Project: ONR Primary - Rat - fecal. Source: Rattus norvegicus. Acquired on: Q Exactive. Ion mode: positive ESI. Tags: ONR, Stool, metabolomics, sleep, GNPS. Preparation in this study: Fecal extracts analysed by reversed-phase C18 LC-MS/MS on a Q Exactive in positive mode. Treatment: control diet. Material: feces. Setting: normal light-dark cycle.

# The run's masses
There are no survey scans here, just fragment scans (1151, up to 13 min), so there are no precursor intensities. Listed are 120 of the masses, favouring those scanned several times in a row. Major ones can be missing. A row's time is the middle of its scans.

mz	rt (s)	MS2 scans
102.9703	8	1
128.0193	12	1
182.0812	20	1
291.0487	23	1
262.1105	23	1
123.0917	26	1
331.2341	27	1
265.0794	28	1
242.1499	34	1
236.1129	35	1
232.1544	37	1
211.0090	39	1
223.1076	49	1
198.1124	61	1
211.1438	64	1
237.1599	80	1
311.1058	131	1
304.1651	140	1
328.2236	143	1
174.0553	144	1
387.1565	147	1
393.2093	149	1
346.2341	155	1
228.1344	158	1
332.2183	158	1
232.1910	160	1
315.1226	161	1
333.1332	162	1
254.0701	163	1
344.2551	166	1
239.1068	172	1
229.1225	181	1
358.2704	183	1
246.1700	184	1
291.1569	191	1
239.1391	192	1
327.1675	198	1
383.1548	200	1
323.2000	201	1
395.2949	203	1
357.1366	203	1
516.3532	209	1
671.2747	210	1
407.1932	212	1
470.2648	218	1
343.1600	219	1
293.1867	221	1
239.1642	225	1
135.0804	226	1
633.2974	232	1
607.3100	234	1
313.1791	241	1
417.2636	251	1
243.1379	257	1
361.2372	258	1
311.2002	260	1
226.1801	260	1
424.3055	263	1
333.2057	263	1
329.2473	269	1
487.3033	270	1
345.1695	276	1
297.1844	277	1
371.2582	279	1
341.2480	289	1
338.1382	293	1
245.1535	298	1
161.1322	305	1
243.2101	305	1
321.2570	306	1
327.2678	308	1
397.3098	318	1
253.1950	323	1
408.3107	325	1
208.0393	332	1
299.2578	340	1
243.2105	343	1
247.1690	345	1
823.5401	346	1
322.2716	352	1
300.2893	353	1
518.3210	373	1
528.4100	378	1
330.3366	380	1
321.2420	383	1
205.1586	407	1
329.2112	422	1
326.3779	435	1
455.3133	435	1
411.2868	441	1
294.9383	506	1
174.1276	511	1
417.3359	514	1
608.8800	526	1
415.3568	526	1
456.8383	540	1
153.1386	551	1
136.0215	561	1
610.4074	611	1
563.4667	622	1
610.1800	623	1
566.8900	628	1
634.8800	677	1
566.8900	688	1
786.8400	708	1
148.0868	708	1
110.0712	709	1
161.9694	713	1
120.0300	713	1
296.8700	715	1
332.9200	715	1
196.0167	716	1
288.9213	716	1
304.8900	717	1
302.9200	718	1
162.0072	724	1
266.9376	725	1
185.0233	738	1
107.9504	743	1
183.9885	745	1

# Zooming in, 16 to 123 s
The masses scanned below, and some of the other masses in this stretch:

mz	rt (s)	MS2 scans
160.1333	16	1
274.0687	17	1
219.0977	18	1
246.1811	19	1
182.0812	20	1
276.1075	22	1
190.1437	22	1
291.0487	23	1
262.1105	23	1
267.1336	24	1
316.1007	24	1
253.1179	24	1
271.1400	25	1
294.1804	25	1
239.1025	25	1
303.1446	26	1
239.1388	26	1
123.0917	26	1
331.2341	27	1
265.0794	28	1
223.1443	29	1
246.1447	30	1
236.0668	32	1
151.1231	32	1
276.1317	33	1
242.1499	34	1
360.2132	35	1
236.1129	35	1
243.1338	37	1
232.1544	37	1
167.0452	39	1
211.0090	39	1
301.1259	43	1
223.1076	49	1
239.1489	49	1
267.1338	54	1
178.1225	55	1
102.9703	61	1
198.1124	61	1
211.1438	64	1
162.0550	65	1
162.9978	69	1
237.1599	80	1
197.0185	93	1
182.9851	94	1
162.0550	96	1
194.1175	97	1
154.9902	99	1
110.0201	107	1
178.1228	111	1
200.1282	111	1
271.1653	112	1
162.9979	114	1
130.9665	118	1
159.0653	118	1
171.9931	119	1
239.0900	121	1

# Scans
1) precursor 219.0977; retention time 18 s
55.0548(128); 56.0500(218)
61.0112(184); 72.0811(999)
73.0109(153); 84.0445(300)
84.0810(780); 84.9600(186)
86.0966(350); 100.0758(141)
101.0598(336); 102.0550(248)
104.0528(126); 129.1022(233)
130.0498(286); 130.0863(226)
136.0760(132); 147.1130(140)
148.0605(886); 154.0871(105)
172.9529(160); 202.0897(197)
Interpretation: Likely formula C8H14N2O5 ([M+H]+, ion C8H15N2O5+). Likely class: Carboxylic acids and derivatives.
Ranked candidates for C8H14N2O5 [M+H]+:
Alanine glutamate, CC(N)C(=O)NC(CCC(=O)O)C(=O)O: 0.47
none of these: 0.53
Peaks:
148.0605 C5H10NO4+ loss of C3H5NO
147.1130 C6H15N2O2+ loss of C2O3
130.0863 C6H12NO2+ loss of C2H3NO3
130.0498 C5H8NO3+ loss of C3H7NO2
129.1022 C6H13N2O+ loss of C2H2O4
102.0550 C4H8NO2+
101.0598 C5H9O2+
100.0758 C5H10NO+
86.0966 C5H12N+
84.0810 C5H10N+
84.0445 C4H6NO+
72.0811 C4H10N+
56.0500 C3H6N+
55.0548 C4H7+

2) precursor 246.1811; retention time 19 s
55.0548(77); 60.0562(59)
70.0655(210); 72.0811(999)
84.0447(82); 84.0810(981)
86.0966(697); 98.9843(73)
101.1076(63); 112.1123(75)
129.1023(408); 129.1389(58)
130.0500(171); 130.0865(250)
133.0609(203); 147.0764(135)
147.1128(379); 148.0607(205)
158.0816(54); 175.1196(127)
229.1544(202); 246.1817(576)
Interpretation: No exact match. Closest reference: Lysyl-Isoleucine, CCC(C)C(NC(=O)C(N)CCCCN)C(=O)O ([M+H]+ 260.1969), shifted by -14.0157 (-CH2). Likely C11H23N3O3, observed as [M+H]+. Treat the relationship as a lead only.
Peaks:
246.1817 precursor
229.1544 C11H21N2O3+ loss of NH3
147.1128 C6H15N2O2+ loss of C5H9NO
147.0764 C5H11N2O3+ loss of C6H13N
133.0609 C4H9N2O3+
130.0865 C6H12NO2+
130.0500 C5H8NO3+
129.1023 C6H13N2O+
101.1076 C5H13N2+
86.0966 C5H12N+
84.0810 C5H10N+
84.0447 C4H6NO+
72.0811 C4H10N+
70.0655 C4H8N+
55.0548 C4H7+

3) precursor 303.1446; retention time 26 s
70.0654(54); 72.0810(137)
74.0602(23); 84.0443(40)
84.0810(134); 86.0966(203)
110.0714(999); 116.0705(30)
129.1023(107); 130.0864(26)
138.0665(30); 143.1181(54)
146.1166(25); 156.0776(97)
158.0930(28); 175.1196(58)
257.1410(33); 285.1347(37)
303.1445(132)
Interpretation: Likely formula C15H18N4O3 ([M+H]+, ion C15H19N4O3+). Likely class: Carboxylic acids and derivatives.
Ranked candidates for C15H18N4O3 [M+H]+:
Histidinyl-Phenylalanine, NC(Cc1cnc[nH]1)C(=O)NC(Cc1ccccc1)C(=O)O: 0.17
Phe-his, NC(Cc1ccccc1)C(=O)NC(Cc1cnc[nH]1)C(=O)O: 0.06
none of these: 0.77
Peaks:
303.1445 precursor
156.0776 C6H10N3O2+
143.1181 C7H15N2O+
129.1023 C6H13N2O+
110.0714 C5H8N3+
86.0966 C5H12N+
84.0810 C5H10N+
84.0443 C4H6NO+
72.0810 C4H10N+
70.0654 C4H8N+

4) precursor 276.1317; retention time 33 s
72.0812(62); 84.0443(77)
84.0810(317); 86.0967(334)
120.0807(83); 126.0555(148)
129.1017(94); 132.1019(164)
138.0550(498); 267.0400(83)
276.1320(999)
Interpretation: Likely formula C12H19N3O3 ([M+Na]+, ion C12H19N3NaO3+). Likely class: Carboxylic acids and derivatives. This ion alone may not settle the call.
Peaks:
276.1320 precursor
138.0550 C7H8NO2+
132.1019 C6H14NO2+
129.1017 C6H13N2O+
126.0555 C6H8NO2+
120.0807 C8H10N+
86.0967 C5H12N+
84.0810 C5H10N+
84.0443 C4H6NO+
72.0812 C4H10N+

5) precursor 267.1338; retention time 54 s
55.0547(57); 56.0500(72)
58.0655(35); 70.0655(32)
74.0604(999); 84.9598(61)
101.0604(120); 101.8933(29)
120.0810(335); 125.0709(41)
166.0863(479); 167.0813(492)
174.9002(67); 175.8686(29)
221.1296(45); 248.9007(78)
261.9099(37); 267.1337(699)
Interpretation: Likely formula C13H18N2O4 ([M+H]+, ion C13H19N2O4+). Likely class: Carboxylic acids and derivatives.
Peaks:
267.1337 precursor
221.1296 C12H17N2O2+ loss of CH2O2
167.0813 C8H11N2O2+
166.0863 C9H12NO2+
125.0709 C6H9N2O+
120.0810 C8H10N+
101.0604 C5H9O2+
74.0604 C3H8NO+
56.0500 C3H6N+
55.0547 C4H7+

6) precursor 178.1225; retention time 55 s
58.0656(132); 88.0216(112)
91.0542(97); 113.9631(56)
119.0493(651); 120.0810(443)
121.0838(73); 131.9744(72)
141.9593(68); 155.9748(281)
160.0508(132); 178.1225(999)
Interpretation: Ion formula C11H16NO+; adduct and structure open.
Ranked candidates for C11H16NO [M]+:
(2-formylphenyl)methyl-trimethylazanium, C[N+](C)(C)Cc1ccccc1C=O: 0.38
trimethyl(phenacyl)azanium, C[N+](C)(C)CC(=O)c1ccccc1: 0.17
(3-formylphenyl)methyl-trimethylazanium, C[N+](C)(C)Cc1cccc(C=O)c1: 0.05
(4-formylphenyl)methyl-trimethylazanium, C[N+](C)(C)Cc1ccc(C=O)cc1: 0.05
trimethyl-(4-methylbenzoyl)azanium, Cc1ccc(C(=O)[N+](C)(C)C)cc1: 0.04
none of these: 0.31
Peaks:
178.1225 precursor
120.0810 C8H10N+ loss of C3H6O
119.0493 C8H7O+ loss of C3H9N
91.0542 C7H7+ loss of C4H9NO
58.0656 C3H8N+

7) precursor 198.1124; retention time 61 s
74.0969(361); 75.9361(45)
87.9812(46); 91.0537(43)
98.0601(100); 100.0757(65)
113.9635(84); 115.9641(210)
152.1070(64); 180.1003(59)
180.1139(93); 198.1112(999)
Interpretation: Ion formula C10H16NO3+; adduct and structure open.
Peaks:
198.1112 precursor
152.1070 C9H14NO+ loss of CH2O2
100.0757 C5H10NO+ loss of C5H6O2
98.0601 C5H8NO+
91.0537 C7H7+
74.0969 C4H12N+

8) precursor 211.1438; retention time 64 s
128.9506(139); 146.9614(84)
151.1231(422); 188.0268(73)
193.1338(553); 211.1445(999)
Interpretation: Likely formula C11H18N2O2 ([M+H]+, ion C11H19N2O2+).
Peaks:
211.1445 precursor
193.1338 C11H17N2O+ loss of H2O
151.1231 C9H15N2+ loss of C2H4O2

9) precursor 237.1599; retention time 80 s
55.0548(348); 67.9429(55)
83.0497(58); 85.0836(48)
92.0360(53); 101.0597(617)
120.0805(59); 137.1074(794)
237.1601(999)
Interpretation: Ion formula C13H21N2O2+; adduct and structure open.
Peaks:
237.1601 precursor
137.1074 C8H13N2+
120.0805 C8H10N+
101.0597 C5H9O2+
83.0497 C5H7O+
55.0548 C4H7+

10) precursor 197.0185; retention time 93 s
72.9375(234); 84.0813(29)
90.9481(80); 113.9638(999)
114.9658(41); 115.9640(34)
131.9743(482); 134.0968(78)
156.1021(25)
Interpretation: Reads as inorganic or metal-containing ion.

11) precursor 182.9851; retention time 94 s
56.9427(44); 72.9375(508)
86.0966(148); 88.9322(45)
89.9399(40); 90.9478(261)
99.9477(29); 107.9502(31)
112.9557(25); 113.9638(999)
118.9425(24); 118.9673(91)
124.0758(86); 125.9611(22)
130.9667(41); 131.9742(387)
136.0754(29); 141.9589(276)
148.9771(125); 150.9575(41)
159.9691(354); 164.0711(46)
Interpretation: Reads as inorganic or metal-containing ion.

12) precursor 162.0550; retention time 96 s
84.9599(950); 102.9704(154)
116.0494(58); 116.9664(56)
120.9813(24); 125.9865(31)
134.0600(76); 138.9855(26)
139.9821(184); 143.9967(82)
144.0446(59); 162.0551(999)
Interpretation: Best ion formula, uncertain: C9H8NO2+. Some main peaks are unassigned, so the spectrum may be mixed.

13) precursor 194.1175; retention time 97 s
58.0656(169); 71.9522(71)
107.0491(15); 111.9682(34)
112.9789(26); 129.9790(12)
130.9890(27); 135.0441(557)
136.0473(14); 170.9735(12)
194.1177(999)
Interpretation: [M]+ of C11H16NO2; a weak lead is (4-carboxyphenyl)methyl-trimethylazanium, C[N+](C)(C)Cc1ccc(C(=O)O)cc1 or something close to it.
Ranked candidates for C11H16NO2 [M]+:
(4-carboxyphenyl)methyl-trimethylazanium, C[N+](C)(C)Cc1ccc(C(=O)O)cc1: 0.48
(3-carboxyphenyl)methyl-trimethylazanium, C[N+](C)(C)Cc1cccc(C(=O)O)c1: 0.06
none of these: 0.46
Peaks:
194.1177 precursor
135.0441 C8H7O2+ loss of C3H9N
58.0656 C3H8N+

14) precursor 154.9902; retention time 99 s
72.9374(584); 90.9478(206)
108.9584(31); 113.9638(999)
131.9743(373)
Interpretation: Reads as inorganic or metal-containing ion.

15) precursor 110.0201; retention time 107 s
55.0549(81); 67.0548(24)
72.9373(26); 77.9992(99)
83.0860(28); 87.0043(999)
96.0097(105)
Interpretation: Reads as inorganic or metal-containing ion. This scan alone may not settle the call.

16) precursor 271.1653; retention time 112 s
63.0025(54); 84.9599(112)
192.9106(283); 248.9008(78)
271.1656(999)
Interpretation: Reads as inorganic or metal-containing ion. This scan alone may not settle the call.

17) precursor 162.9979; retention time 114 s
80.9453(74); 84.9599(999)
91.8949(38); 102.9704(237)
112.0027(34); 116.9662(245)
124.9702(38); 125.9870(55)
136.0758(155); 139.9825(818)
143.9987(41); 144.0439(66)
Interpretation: Reads as inorganic or metal-containing ion.

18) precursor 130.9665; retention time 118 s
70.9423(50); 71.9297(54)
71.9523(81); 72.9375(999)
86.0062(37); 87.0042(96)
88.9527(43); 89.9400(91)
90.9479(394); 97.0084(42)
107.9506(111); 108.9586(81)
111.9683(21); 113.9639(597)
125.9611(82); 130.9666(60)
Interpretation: Reads as inorganic or metal-containing ion.

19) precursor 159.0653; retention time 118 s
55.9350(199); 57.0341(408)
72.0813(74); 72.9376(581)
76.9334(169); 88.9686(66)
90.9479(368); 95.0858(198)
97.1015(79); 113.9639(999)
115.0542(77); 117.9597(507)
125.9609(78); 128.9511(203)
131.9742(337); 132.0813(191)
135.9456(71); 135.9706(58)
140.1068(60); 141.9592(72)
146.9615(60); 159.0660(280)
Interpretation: Best ion formula, uncertain: C7H11O4+. The call may need more than this one scan. Some main peaks are unassigned, so the spectrum may be mixed.

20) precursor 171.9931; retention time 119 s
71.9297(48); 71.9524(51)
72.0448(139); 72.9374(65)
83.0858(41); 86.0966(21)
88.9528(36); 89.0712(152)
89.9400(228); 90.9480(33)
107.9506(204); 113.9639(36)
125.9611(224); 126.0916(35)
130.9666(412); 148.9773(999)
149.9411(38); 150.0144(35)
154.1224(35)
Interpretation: Reads as inorganic or metal-containing ion.

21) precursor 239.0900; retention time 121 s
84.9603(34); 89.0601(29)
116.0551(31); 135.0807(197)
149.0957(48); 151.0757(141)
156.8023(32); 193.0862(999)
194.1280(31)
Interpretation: Likely formula C12H14O5 ([M+H]+, ion C12H15O5+).
Peaks:
193.0862 C11H13O3+ loss of CH2O2
151.0757 C9H11O2+ loss of C3H4O3
149.0957 C10H13O+ loss of C2H2O4
135.0807 C9H11O+

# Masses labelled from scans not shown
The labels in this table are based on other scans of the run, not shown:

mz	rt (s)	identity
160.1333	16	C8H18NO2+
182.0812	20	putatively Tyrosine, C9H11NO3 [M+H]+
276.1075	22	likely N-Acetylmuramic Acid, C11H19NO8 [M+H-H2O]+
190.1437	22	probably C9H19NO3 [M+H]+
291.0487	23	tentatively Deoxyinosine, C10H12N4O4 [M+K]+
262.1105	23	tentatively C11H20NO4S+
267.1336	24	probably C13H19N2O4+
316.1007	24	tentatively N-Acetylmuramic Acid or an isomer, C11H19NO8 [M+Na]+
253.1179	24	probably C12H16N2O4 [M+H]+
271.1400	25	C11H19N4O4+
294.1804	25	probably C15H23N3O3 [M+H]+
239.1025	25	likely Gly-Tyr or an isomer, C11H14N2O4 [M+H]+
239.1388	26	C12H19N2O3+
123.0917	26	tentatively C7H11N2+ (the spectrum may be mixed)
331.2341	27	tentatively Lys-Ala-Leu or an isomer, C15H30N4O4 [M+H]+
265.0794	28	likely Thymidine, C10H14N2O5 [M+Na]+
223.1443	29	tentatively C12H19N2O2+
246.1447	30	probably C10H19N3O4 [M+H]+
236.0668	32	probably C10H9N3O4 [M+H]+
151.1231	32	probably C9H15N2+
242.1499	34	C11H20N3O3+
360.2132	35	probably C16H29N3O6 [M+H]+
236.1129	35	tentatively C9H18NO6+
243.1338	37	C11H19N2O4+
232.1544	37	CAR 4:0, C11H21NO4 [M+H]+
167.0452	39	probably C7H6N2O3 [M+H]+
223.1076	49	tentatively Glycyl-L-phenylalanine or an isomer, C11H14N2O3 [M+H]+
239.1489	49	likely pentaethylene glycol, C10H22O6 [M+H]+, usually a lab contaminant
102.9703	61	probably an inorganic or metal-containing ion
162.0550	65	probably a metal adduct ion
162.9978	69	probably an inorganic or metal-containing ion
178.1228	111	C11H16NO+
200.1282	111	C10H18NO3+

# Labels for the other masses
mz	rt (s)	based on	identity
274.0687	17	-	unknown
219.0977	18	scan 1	probably C8H14N2O5 [M+H]+
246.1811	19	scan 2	probably C11H23N3O3 [M+H]+
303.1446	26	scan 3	probably C15H18N4O3 [M+H]+
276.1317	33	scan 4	probably C12H19N3O3 [M+Na]+
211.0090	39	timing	probably [M+2Na-H]+ of the molecule that gives 167.0452 (C7H6N2O3)
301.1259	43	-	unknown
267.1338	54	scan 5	probably C13H18N2O4 [M+H]+
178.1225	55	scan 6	C11H16NO+
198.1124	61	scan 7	C10H16NO3+
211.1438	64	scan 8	probably C11H18N2O2 [M+H]+
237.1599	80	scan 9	C13H21N2O2+
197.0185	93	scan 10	probably an inorganic or metal-containing ion
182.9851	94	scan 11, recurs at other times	probably an inorganic or metal-containing ion (perhaps background, or a peak's tail)
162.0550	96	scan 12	tentatively C9H8NO2+ (the spectrum may be mixed)
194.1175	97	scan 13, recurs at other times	tentatively (4-carboxyphenyl)methyl-trimethylazanium or an isomer, C11H16NO2 [M]+, usually a lab contaminant (perhaps background, or a peak's tail)
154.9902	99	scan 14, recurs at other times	probably an inorganic or metal-containing ion (perhaps background, or a peak's tail)
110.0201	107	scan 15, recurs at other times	probably an inorganic or metal-containing ion (perhaps background, or a peak's tail)
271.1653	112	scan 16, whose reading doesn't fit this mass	unknown
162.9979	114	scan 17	probably an inorganic or metal-containing ion
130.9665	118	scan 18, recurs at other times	probably an inorganic or metal-containing ion (perhaps background, or a peak's tail)
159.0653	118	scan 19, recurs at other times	tentatively C7H11O4+ (the spectrum may be mixed) (perhaps background, or a peak's tail)
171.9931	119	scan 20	probably an inorganic or metal-containing ion
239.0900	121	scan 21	probably C12H14O5 [M+H]+

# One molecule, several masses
- At 39 s, 2 masses probably come from one molecule, C7H6N2O3: 167.0452 [M+H]+ and 211.0090 [M+2Na-H]+.